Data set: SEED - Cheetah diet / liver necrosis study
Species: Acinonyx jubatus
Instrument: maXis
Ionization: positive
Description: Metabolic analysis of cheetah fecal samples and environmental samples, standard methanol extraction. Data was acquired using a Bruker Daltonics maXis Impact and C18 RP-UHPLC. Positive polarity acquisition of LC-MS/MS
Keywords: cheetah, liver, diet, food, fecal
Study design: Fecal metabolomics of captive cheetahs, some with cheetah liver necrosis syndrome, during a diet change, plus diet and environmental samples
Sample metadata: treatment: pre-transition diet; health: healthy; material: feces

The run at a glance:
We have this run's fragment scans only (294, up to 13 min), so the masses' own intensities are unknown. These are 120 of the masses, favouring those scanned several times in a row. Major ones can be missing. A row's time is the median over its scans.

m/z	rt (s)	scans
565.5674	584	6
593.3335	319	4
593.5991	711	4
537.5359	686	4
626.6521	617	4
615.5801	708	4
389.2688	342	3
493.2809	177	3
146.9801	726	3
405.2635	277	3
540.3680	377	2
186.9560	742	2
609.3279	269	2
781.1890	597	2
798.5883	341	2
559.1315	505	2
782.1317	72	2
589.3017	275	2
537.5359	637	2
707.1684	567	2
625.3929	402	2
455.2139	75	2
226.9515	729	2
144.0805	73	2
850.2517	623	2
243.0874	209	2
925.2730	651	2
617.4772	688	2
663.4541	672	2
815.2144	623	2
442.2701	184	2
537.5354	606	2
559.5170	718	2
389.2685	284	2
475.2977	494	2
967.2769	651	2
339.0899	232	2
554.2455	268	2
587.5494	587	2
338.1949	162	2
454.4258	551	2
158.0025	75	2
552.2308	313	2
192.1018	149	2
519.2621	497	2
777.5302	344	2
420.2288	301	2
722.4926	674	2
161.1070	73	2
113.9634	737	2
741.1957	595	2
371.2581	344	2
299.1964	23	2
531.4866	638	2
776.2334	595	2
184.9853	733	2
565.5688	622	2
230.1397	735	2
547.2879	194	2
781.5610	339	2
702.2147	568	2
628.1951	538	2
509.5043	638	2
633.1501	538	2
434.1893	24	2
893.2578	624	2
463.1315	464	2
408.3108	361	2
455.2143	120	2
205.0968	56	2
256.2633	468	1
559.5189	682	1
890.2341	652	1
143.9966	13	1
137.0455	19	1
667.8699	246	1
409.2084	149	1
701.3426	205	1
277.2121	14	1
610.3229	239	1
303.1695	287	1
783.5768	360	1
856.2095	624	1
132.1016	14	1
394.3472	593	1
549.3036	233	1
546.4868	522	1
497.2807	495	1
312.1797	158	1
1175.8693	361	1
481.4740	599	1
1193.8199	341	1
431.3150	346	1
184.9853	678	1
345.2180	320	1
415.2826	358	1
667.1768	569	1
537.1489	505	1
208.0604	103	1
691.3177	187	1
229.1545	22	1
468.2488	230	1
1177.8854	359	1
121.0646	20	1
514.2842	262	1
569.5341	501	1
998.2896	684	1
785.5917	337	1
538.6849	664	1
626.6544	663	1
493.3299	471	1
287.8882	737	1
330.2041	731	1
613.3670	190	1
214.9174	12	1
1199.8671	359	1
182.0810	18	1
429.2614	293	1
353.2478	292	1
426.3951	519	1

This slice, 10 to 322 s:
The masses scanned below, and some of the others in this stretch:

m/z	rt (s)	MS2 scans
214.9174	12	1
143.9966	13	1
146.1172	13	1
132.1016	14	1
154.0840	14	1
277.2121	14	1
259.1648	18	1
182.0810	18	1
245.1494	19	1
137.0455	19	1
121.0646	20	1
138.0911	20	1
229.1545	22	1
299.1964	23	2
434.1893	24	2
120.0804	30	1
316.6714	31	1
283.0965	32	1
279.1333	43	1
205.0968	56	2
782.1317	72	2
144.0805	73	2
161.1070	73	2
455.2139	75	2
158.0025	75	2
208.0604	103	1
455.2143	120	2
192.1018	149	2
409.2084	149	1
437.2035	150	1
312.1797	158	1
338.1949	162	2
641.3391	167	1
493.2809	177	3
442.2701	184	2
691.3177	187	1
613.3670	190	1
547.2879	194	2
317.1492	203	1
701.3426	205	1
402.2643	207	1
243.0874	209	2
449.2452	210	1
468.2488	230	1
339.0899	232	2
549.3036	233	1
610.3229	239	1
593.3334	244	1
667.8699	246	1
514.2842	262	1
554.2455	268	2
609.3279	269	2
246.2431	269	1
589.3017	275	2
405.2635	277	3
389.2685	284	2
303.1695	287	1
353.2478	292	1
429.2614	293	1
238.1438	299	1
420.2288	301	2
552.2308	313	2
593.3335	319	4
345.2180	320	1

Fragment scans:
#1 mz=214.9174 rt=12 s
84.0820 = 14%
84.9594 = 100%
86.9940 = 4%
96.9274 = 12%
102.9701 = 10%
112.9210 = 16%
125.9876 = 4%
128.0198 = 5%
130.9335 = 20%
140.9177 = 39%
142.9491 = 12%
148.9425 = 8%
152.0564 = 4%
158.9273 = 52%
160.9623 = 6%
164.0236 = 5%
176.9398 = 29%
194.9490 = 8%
Reads as inorganic or metal-containing ion.

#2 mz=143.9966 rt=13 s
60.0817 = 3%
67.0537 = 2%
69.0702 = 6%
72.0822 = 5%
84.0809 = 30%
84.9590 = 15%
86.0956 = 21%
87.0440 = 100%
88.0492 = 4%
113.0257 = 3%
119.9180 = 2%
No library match. No formula scored well.

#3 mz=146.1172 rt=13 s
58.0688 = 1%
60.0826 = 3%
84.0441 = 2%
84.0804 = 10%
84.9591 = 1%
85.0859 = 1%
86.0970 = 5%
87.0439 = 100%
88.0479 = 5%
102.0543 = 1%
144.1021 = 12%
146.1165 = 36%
Tentatively Acetylcholine, CC(=O)OCC[N+](C)(C)C (C7H16NO2, [M]+).
Fragment ions:
84.0804 C5H10N+
86.0970 C5H12N+
87.0439 C4H7O2+
146.1165 C7H16NO2+ (precursor)
Structure candidates for C7H16NO2 [M]+, most likely first:
Acetylcholine, CC(=O)OCC[N+](C)(C)C 0.57
Deoxycarnitine, C[N+](C)(C)CCCC(=O)O 0.09
not listed 0.34

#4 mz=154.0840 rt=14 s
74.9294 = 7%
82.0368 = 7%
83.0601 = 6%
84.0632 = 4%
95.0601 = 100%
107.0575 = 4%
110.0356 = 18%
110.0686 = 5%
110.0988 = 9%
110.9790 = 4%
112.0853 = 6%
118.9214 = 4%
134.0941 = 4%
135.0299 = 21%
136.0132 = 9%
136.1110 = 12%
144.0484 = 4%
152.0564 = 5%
Ion formula C6H13NNaO2+; adduct and structure open. Another ion of the same compound would help confirm this. Much of the strong signal is not assigned to this ion.

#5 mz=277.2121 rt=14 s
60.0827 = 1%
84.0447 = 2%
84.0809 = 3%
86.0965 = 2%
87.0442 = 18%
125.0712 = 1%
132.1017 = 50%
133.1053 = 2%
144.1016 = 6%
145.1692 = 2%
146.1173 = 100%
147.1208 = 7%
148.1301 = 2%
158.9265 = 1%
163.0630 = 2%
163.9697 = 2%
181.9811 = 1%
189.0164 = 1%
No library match. Formula candidates: C13H29N2O4+, score 0.52. If C13H29N2O4+: peaks explained: 146.1173 C7H16NO2+, 144.1016 C7H14NO2+, 132.1017 C6H14NO2+, 87.0442 C4H7O2+.

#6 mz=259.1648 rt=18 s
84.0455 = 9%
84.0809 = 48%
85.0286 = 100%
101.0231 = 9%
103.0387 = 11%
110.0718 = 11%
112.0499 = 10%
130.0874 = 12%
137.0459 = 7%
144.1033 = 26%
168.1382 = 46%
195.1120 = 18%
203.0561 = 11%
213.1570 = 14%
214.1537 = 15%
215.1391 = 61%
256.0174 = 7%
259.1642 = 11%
Likely formula C12H22N2O4 ([M+H]+, ion C12H23N2O4+). This scan alone may not settle the call.
Fragment ions:
84.0809 C5H10N+
85.0286 C4H5O2+
101.0231 C4H5O3+
103.0387 C4H7O3+
168.1382 C10H18NO+
195.1120 C10H15N2O2+
215.1391 C10H19N2O3+
259.1642 C12H23N2O4+ (precursor)

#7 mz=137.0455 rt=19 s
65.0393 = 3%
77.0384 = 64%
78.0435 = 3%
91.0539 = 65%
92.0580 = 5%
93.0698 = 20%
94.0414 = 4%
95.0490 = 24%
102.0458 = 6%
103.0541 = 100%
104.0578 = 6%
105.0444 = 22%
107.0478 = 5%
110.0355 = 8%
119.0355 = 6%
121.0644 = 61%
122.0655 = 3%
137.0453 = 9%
Ion formula C5H5N4O+; adduct and structure open. Much of the strong signal is not assigned to this ion.

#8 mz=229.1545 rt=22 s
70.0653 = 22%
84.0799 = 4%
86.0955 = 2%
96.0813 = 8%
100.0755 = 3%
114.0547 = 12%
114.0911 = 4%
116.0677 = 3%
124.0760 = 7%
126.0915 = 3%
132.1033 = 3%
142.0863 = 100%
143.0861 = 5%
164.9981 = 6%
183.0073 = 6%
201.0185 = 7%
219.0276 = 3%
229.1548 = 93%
Tentatively Tmap, CC(C(=O)N1CCCC1C(=O)[O-])[N+](C)(C)C (C11H21N2O3, [M]+).
Fragment ions:
70.0653 C4H8N+
96.0813 C6H10N+
114.0547 C5H8NO2+
124.0760 C7H10NO+
142.0863 C7H12NO2+
229.1548 C11H21N2O3+ (precursor)
Structure candidates, most likely first:
Tmap, CC(C(=O)N1CCCC1C(=O)[O-])[N+](C)(C)C as [M]+ 0.66
C[N+](C)(C)CCC(=O)N1CCCC1C(=O)O as [M]+ (in silico) 0.03
not listed 0.31

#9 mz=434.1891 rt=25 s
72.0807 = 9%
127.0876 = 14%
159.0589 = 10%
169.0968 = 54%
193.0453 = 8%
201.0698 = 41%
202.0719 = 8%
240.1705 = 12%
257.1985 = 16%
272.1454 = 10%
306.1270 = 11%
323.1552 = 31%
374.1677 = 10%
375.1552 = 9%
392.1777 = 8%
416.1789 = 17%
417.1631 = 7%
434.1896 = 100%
Likely formula C17H31N5O4S2 ([M+H]+, ion C17H32N5O4S2+). This scan alone may not settle the call.
Fragment ions:
72.0807 C4H10N+
159.0589 C6H11N2OS+
169.0968 C8H13N2O2+
193.0453 C6H13N2OS2+
240.1705 C12H22N3O2+
306.1270 C15H20N3O2S+
323.1552 C12H27N4O2S2+
374.1677 C15H28N5O2S2+
392.1777 C15H30N5O3S2+
416.1789 C17H30N5O3S2+
417.1631 C17H29N4O4S2+
434.1896 C17H32N5O4S2+ (precursor)

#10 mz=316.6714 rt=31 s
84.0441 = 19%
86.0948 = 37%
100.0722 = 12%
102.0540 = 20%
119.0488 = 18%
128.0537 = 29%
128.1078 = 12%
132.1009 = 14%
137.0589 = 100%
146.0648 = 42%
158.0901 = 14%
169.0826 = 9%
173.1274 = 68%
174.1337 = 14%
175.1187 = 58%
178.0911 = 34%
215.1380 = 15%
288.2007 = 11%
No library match. No formula scored well. Small ions: 102.0540 C4H8NO2+, 84.0441 C4H6NO+. Possible markers: 84.0441 (glutamate or glutamine fragment).

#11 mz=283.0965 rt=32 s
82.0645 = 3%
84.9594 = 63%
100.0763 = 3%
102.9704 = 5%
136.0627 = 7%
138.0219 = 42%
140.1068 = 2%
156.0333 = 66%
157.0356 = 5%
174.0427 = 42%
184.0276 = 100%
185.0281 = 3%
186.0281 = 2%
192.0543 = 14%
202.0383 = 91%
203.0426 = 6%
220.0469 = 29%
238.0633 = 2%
Probably not a sample metabolite as such: calcium adduct ion, CaC11H19N2O4+.

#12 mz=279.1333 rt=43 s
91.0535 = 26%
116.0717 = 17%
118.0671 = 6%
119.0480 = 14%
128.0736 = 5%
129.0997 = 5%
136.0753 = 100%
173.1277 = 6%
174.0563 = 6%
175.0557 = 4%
[M+H]+ of C14H18N2O4; a weak lead is tyrosyl-proline, NC(Cc1ccc(O)cc1)C(=O)N1CCCC1C(=O)O or something close to it. Likely class: Carboxylic acids and derivatives. This scan alone may not settle the call.
Fragment ions:
91.0535 C7H7+
119.0480 C8H7O+
136.0753 C8H10NO+

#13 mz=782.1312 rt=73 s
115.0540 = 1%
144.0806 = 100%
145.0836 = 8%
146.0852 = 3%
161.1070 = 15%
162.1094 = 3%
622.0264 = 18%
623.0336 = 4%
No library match. No formula scored well. Small ions: 161.1070 C10H13N2+, 144.0806 C10H10N+.

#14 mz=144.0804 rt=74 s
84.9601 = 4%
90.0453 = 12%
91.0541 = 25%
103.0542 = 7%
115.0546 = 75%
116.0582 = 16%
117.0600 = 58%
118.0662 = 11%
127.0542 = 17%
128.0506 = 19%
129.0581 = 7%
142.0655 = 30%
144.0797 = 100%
Ion formula C10H10N+; adduct and structure open.

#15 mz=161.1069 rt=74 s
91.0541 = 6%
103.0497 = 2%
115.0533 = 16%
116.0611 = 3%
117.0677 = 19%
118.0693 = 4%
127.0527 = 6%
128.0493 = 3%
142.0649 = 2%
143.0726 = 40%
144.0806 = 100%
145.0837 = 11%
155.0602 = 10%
Likely Tryptamine, NCCc1c[nH]c2ccccc12 (C10H12N2, [M+H]+).
Fragment ions:
91.0541 C7H7+
115.0533 C9H7+
143.0726 C10H9N+•
144.0806 C10H10N+
Structure candidates for C10H12N2 [M+H]+, most likely first:
Tryptamine, NCCc1c[nH]c2ccccc12 0.83
not listed 0.17

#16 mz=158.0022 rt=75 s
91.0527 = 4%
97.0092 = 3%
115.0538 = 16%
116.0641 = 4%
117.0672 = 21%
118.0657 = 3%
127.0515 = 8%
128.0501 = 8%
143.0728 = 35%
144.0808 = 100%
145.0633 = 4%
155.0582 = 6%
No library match. No formula scored well.

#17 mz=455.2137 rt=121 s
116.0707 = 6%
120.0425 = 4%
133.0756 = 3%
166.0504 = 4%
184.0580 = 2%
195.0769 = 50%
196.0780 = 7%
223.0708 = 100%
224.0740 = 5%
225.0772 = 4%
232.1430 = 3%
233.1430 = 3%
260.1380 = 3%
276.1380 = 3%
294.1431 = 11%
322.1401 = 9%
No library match. Formula candidates: C20H31N4O8+, score 0.17. Small ions: 116.0707 C5H10NO2+.

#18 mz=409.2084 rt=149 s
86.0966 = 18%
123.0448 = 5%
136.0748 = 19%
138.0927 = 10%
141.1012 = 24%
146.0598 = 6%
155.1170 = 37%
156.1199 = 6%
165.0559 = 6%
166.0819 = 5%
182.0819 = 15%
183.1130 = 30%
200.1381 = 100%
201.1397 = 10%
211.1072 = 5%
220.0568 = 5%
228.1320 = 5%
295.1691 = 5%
[M+H]+ of C19H28N4O6; a weak lead is Asn-Leu-Tyr, CC(C)CC(NC(=O)C(N)CC(N)=O)C(=O)NC(Cc1ccc(O)cc1)C(=O)O or something close to it. Likely class: Polypeptides.
Fragment ions:
86.0966 C5H12N+
123.0448 C7H7O2+
136.0748 C8H10NO+
141.1012 C7H13N2O+
146.0598 C9H8NO+
155.1170 C8H15N2O+
166.0819 C4H12N3O4+
182.0819 C9H12NO3+
183.1130 C9H15N2O2+
200.1381 C9H18N3O2+
211.1072 C10H15N2O3+
220.0568 C6H10N3O6+
Structure candidates for C19H28N4O6 [M+H]+, most likely first:
Asn-Leu-Tyr, CC(C)CC(NC(=O)C(N)CC(N)=O)C(=O)NC(Cc1ccc(O)cc1)C(=O)O 0.42
Asn-Ile-Tyr, CCC(C)C(NC(=O)C(N)CC(N)=O)C(=O)NC(Cc1ccc(O)cc1)C(=O)O 0.10
not listed 0.48

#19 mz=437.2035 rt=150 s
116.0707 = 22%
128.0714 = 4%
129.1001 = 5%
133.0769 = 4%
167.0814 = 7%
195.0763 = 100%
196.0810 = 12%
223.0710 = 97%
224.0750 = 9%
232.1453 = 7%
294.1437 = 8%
Tentative composition C20H29N4O7+.
Fragment ions:
116.0707 C5H10NO2+
167.0814 C8H11N2O2+
195.0763 C9H11N2O3+
223.0710 C10H11N2O4+
294.1437 C14H20N3O4+

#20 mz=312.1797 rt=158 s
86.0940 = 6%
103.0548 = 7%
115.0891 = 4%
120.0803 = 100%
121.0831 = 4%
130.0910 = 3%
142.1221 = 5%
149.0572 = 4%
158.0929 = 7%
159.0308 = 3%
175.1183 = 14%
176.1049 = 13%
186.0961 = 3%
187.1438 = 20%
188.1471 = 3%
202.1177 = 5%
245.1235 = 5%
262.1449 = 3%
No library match. Formula candidates: C16H26NO5+, score 0.38. Small ions: 120.0803 C8H10N+, 103.0548 C8H7+. Possible markers: 120.0803 (phenylalanine immonium).

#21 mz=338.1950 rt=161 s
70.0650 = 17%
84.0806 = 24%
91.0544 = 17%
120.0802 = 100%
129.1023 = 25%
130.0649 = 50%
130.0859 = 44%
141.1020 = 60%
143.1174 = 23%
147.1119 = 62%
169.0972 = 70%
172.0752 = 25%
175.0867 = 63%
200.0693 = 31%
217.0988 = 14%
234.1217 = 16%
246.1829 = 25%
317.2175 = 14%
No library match. No formula scored well. Small ions: 147.1119 C6H15N2O2+, 141.1020 C7H13N2O+, 130.0649 C9H8N+, 129.1023 C6H13N2O+, 120.0802 C8H10N+, 91.0544 C7H7+, 84.0806 C5H10N+, 70.0650 C4H8N+. Possible markers: 130.0649 (indole methylene), 120.0802 (phenylalanine immonium), 91.0544 (benzyl or tropylium).

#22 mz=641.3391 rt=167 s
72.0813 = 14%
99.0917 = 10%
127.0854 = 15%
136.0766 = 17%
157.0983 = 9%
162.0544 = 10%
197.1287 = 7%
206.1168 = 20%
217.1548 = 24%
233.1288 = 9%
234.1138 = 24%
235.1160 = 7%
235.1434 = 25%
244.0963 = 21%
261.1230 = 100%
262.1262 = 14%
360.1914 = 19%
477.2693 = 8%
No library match. No formula scored well. Small ions: 99.0917 C5H11N2+, 72.0813 C4H10N+.

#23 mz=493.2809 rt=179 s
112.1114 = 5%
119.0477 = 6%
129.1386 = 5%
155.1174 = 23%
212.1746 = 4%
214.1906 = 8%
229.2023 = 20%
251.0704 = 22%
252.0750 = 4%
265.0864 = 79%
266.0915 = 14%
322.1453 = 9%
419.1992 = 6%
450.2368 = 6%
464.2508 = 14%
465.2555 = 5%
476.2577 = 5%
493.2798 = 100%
[M+H]+ of C28H36N4O4; a weak lead is O=C1C2c3cc(ccc3OC2c2ccc(O)cc2)C2CC(O)=NCCCN1CCCCNCCCN2 or something close to it.
Fragment ions:
112.1114 C7H14N+
129.1386 C7H17N2+
155.1174 C8H15N2O+
212.1746 C11H22N3O+
214.1906 C11H24N3O+
229.2023 C11H25N4O+
251.0704 C16H11O3+
265.0864 C17H13O3+
450.2368 C26H32N3O4+
493.2798 C28H37N4O4+ (precursor)
Structure candidates for C28H36N4O4 [M+H]+, most likely first:
O=C1C2c3cc(ccc3OC2c2ccc(O)cc2)C2CC(O)=NCCCN1CCCCNCCCN2 0.35
O=C1CC2NCCCNCCCCN(CCCN1)C(=O)C=Cc1ccc(O)c(c1)Oc1ccc2cc1 0.12
O=C1CC2NCCCNCCCCN(CCCN1)C(=O)C1c3c(cccc32)OC1c1ccc(O)cc1 0.11
O=C1CC2NCCCCNCCCN(CCCN1)C(=O)C1c3cc2ccc3OC1c1ccc(O)cc1 0.06
not listed 0.36

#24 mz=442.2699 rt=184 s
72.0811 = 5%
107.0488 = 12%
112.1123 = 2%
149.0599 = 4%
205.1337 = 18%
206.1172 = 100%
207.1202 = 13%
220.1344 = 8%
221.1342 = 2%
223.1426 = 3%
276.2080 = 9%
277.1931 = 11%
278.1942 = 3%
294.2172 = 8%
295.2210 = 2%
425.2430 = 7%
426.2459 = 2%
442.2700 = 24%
Likely formula C25H35N3O4 ([M+H]+, ion C25H36N3O4+).
Fragment ions:
72.0811 C4H10N+
107.0488 C7H7O+
149.0599 C9H9O2+
205.1337 C12H17N2O+
206.1172 C12H16NO2+
294.2172 C16H28N3O2+
425.2430 C25H33N2O4+
442.2700 C25H36N3O4+ (precursor)
Structure candidates for C25H35N3O4 [M+H]+, most likely first:
NCCCCN(CCCNC(=O)CCc1ccc(O)cc1)C(=O)CCc1ccc(O)cc1 (in silico) 0.11
O=C(CCc1ccc(O)cc1)NCCCCNCCCNC(=O)CCc1ccc(O)cc1 (in silico) 0.05
not listed 0.84

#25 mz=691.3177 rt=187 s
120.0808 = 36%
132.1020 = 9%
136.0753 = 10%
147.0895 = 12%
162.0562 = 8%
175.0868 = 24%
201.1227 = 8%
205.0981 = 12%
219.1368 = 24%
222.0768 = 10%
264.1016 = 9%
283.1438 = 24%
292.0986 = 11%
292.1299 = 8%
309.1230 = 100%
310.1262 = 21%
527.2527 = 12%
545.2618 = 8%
Tentative composition C33H47N4O12+.
Fragment ions:
120.0808 C8H10N+
132.1020 C6H14NO2+
136.0753 C8H10NO+
175.0868 C10H11N2O+
201.1227 C9H17N2O3+
219.1368 C14H19O2+
222.0768 C11H12NO4+
264.1016 C17H14NO2+
283.1438 C17H19N2O2+
292.0986 C6H18N3O10+
292.1299 C14H18N3O4+
309.1230 C18H17N2O3+
545.2618 C27H37N4O8+

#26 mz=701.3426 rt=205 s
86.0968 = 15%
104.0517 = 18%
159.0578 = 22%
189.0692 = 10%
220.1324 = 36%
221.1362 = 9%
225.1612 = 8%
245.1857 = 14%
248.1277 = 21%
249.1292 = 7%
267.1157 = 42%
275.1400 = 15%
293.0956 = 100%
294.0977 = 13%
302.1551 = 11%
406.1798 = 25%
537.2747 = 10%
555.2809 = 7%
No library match. No formula scored well. Small ions: 86.0968 C5H12N+. Possible markers: 86.0968 (leucine or isoleucine immonium).

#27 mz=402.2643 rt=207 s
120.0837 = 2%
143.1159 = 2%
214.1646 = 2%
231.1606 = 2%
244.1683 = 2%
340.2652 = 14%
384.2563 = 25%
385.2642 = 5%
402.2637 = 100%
Tentative composition C24H36NO4+. This scan alone may not settle the call.

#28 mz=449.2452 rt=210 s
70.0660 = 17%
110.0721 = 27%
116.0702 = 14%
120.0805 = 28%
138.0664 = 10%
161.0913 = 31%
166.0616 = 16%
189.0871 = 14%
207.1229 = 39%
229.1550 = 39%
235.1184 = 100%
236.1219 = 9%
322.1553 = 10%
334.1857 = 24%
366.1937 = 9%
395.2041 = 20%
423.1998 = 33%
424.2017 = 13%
Probably not a sample metabolite as such: magnesium adduct ion, MgC17H37N4O8+.

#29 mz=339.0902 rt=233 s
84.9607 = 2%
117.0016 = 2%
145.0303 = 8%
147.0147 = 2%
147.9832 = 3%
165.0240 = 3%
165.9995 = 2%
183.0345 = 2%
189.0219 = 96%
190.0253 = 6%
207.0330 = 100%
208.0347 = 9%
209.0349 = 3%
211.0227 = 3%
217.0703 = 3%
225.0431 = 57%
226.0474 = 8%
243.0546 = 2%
Reads as siloxane background ion.

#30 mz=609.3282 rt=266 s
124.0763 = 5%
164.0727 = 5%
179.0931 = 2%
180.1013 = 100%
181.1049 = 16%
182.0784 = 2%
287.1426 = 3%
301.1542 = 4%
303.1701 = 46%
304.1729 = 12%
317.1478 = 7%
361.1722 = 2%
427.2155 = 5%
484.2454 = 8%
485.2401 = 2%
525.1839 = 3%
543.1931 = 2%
Likely formula C33H44N4O7 ([M+H]+, ion C33H45N4O7+). Likely class: Tetrapyrroles and derivatives.
Fragment ions:
124.0763 C7H10NO+
180.1013 C10H14NO2+
301.1542 C17H21N2O3+
303.1701 C17H23N2O3+
317.1478 C17H21N2O4+

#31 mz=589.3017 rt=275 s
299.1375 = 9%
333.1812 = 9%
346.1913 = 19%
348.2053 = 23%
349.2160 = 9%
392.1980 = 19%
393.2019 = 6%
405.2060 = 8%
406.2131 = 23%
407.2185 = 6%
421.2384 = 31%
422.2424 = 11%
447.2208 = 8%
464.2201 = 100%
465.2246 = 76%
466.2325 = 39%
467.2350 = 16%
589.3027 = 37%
Likely formula C33H40N4O6 ([M+H]+, ion C33H41N4O6+).
Fragment ions:
299.1375 C17H19N2O3+
333.1812 C18H25N2O4+
346.1913 C22H24N3O+
348.2053 C22H26N3O+
349.2160 C24H29O2+
405.2060 C26H29O4+
406.2131 C24H28N3O3+
464.2201 C31H30NO3+
466.2325 C26H32N3O5+
589.3027 C33H41N4O6+ (precursor)
Structure candidates for C33H40N4O6 [M+H]+, most likely first:
CC=C1C(=CC2=NC(=Cc3[nH]c(CC4NC(=O)C(CC)=C4C)c(C)c3CCC(=O)O)C(CCC(=O)O)=C2C)NC(=O)C1C (in silico) 0.13
not listed 0.87

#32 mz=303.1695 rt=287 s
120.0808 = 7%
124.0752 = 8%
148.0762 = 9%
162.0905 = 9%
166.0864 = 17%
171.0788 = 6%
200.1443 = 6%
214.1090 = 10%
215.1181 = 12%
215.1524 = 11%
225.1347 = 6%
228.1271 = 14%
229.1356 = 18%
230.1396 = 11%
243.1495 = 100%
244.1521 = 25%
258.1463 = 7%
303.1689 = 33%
[M+H]+ of C17H22N2O3; a weak lead is CCC1=C(C)C(=O)NC1=Cc1[nH]c(C)c(CCC(=O)O)c1C or something close to it. Likely class: Tetrapyrroles and derivatives.
Fragment ions:
120.0808 C8H10N+
124.0752 C7H10NO+
148.0762 C9H10NO+
162.0905 C10H12NO+
166.0864 C9H12NO2+
215.1181 C13H15N2O+
243.1495 C15H19N2O+
303.1689 C17H23N2O3+ (precursor)
Structure candidates for C17H22N2O3 [M+H]+, most likely first:
CCC1=C(C)C(=O)NC1=Cc1[nH]c(C)c(CCC(=O)O)c1C 0.20
CCC1=C(CC)C(=Cc2[nH]cc(CCC(=O)O)c2C)NC1=O 0.04
CCC1=C(C)C(=O)NC1=Cc1cc(C)c(CCCC(=O)O)[nH]1 0.03
not listed 0.73

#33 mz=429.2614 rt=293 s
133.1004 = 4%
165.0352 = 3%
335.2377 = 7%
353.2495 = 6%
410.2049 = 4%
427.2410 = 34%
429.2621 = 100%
Ion formula C24H38NaO5+; adduct and structure open. This scan alone may not settle the call.

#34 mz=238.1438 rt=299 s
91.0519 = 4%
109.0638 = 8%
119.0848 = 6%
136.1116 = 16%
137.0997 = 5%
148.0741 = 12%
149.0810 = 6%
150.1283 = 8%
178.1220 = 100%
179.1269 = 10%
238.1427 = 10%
Likely formula C13H19NO3 ([M+H]+, ion C13H20NO3+).
Fragment ions:
109.0638 C7H9O+
119.0848 C9H11+
136.1116 C9H14N+
150.1283 C10H16N+
178.1220 C11H16NO+
238.1427 C13H20NO3+ (precursor)

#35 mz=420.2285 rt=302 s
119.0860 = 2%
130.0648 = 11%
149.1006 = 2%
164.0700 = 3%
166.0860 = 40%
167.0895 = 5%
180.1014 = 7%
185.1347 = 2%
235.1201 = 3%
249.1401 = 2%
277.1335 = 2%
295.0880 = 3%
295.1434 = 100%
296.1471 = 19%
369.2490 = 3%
Tentative composition C25H30N3O3+.
Fragment ions:
130.0648 C9H8N+
166.0860 C9H12NO2+
180.1014 C10H14NO2+
295.1434 C18H19N2O2+

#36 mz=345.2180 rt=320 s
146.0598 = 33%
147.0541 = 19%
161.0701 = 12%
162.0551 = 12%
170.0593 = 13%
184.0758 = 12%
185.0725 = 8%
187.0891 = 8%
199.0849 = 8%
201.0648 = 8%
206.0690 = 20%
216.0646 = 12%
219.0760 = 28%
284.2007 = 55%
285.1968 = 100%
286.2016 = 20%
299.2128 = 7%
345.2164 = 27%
Likely formula C20H28N2O3 ([M+H]+, ion C20H29N2O3+).
Fragment ions:
146.0598 C9H8NO+
161.0701 C9H9N2O+
162.0551 C9H8NO2+
170.0593 C11H8NO+
184.0758 C12H10NO+
201.0648 C11H9N2O2+
206.0690 C10H10N2O3+•
216.0646 C12H10NO3+
219.0760 C11H11N2O3+
284.2007 C19H26NO+
285.1968 C18H25N2O+
299.2128 C19H27N2O+
345.2164 C20H29N2O3+ (precursor)

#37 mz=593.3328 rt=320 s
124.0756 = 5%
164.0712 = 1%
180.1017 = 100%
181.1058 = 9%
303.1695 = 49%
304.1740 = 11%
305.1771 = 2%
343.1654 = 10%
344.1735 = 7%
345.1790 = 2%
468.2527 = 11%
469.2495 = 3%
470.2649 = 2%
Tentatively Urobilinogen, CCC1=C(C)C(Cc2[nH]c(Cc3[nH]c(CC4NC(=O)C(C)=C4CC)c(C)c3CCC(=O)O)c(CCC(=O)O)c2C)NC1=O (C33H44N4O6, [M+H]+).
Fragment ions:
124.0756 C7H10NO+
180.1017 C10H14NO2+
303.1695 C17H23N2O3+
343.1654 C19H23N2O4+
468.2527 C31H34NO3+
Structure candidates for C33H44N4O6 [M+H]+, most likely first:
Urobilinogen, CCC1=C(C)C(Cc2[nH]c(Cc3[nH]c(CC4NC(=O)C(C)=C4CC)c(C)c3CCC(=O)O)c(CCC(=O)O)c2C)NC1=O 0.65
CCC1=C(C)C(Cc2[nH]c(Cc3[nH]c(CC4NC(=O)C(CC)=C4C)c(C)c3CCC(=O)O)c(CCC(=O)O)c2C)NC1=O 0.06
not listed 0.29

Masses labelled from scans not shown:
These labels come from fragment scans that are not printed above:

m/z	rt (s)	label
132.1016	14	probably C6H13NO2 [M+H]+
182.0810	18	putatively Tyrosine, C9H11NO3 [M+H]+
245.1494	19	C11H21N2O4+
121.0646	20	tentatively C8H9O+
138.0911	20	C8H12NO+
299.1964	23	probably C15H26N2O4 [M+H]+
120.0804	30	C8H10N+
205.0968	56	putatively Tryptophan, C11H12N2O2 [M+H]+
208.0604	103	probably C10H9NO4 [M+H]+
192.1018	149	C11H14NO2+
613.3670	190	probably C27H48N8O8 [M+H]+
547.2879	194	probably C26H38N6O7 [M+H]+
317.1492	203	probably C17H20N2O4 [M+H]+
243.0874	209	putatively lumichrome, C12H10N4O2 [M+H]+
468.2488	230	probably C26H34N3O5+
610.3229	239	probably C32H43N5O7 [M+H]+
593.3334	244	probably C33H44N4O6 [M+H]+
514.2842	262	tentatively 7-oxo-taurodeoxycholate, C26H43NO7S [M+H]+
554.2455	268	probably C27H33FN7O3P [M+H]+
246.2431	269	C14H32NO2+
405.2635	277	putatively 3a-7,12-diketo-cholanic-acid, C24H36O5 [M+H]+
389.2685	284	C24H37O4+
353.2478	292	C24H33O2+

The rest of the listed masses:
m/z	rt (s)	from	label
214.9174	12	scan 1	probably an inorganic or metal-containing ion
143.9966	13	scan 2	unknown
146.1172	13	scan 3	tentatively Acetylcholine, C7H16NO2 [M]+
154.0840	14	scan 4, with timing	probably [M+Na]+ of the molecule that gives 132.1016 (C6H13NO2)
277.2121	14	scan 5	unknown
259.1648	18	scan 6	probably C12H22N2O4 [M+H]+
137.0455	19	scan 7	probably C5H5N4O+ (the spectrum may be mixed)
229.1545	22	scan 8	tentatively Tmap, C11H21N2O3 [M]+
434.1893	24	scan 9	probably C17H31N5O4S2 [M+H]+
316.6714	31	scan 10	unknown
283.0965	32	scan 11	probably a calcium adduct ion
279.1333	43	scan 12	tentatively tyrosyl-proline or an isomer, C14H18N2O4 [M+H]+
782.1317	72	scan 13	unknown
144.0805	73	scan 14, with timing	probably [M+H-NH3]+ of the molecule that gives 161.1070 (likely Tryptamine)
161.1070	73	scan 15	likely Tryptamine, C10H12N2 [M+H]+
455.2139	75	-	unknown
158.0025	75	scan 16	unknown
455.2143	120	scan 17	unknown
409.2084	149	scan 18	tentatively Asn-Leu-Tyr or an isomer, C19H28N4O6 [M+H]+
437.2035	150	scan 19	tentatively C20H29N4O7+
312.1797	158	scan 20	unknown
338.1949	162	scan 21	unknown
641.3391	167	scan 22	unknown
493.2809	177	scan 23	tentatively O=C1C2c3cc(ccc3OC2c2ccc(O)cc2)C2CC(O)=NCCCN1CCCCNCCCN2 or an isomer, C28H36N4O4 [M+H]+
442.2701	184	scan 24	probably C25H35N3O4 [M+H]+
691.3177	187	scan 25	tentatively C33H47N4O12+
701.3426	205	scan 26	unknown
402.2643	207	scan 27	tentatively C24H36NO4+
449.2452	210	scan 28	probably a magnesium adduct ion
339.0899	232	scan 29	probably a siloxane background ion
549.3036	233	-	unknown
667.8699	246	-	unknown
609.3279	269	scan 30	probably C33H44N4O7 [M+H]+
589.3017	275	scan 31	probably C33H40N4O6 [M+H]+
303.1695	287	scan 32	tentatively CCC1=C(C)C(=O)NC1=Cc1[nH]c(C)c(CCC(=O)O)c1C or an isomer, C17H22N2O3 [M+H]+
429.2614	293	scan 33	probably C24H38NaO5+
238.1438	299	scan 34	probably C13H19NO3 [M+H]+
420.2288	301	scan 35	tentatively C25H30N3O3+
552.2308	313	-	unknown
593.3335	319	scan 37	tentatively Urobilinogen, C33H44N4O6 [M+H]+
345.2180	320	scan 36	probably C20H28N2O3 [M+H]+

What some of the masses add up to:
- At 14 s, 2 masses probably come from one molecule, C6H13NO2: 132.1016 [M+H]+ and 154.0840 [M+Na]+.
- At 73 s, 2 masses probably come from one molecule, likely Tryptamine (C10H12N2): 161.1070 [M+H]+ and 144.0805 [M+H-NH3]+.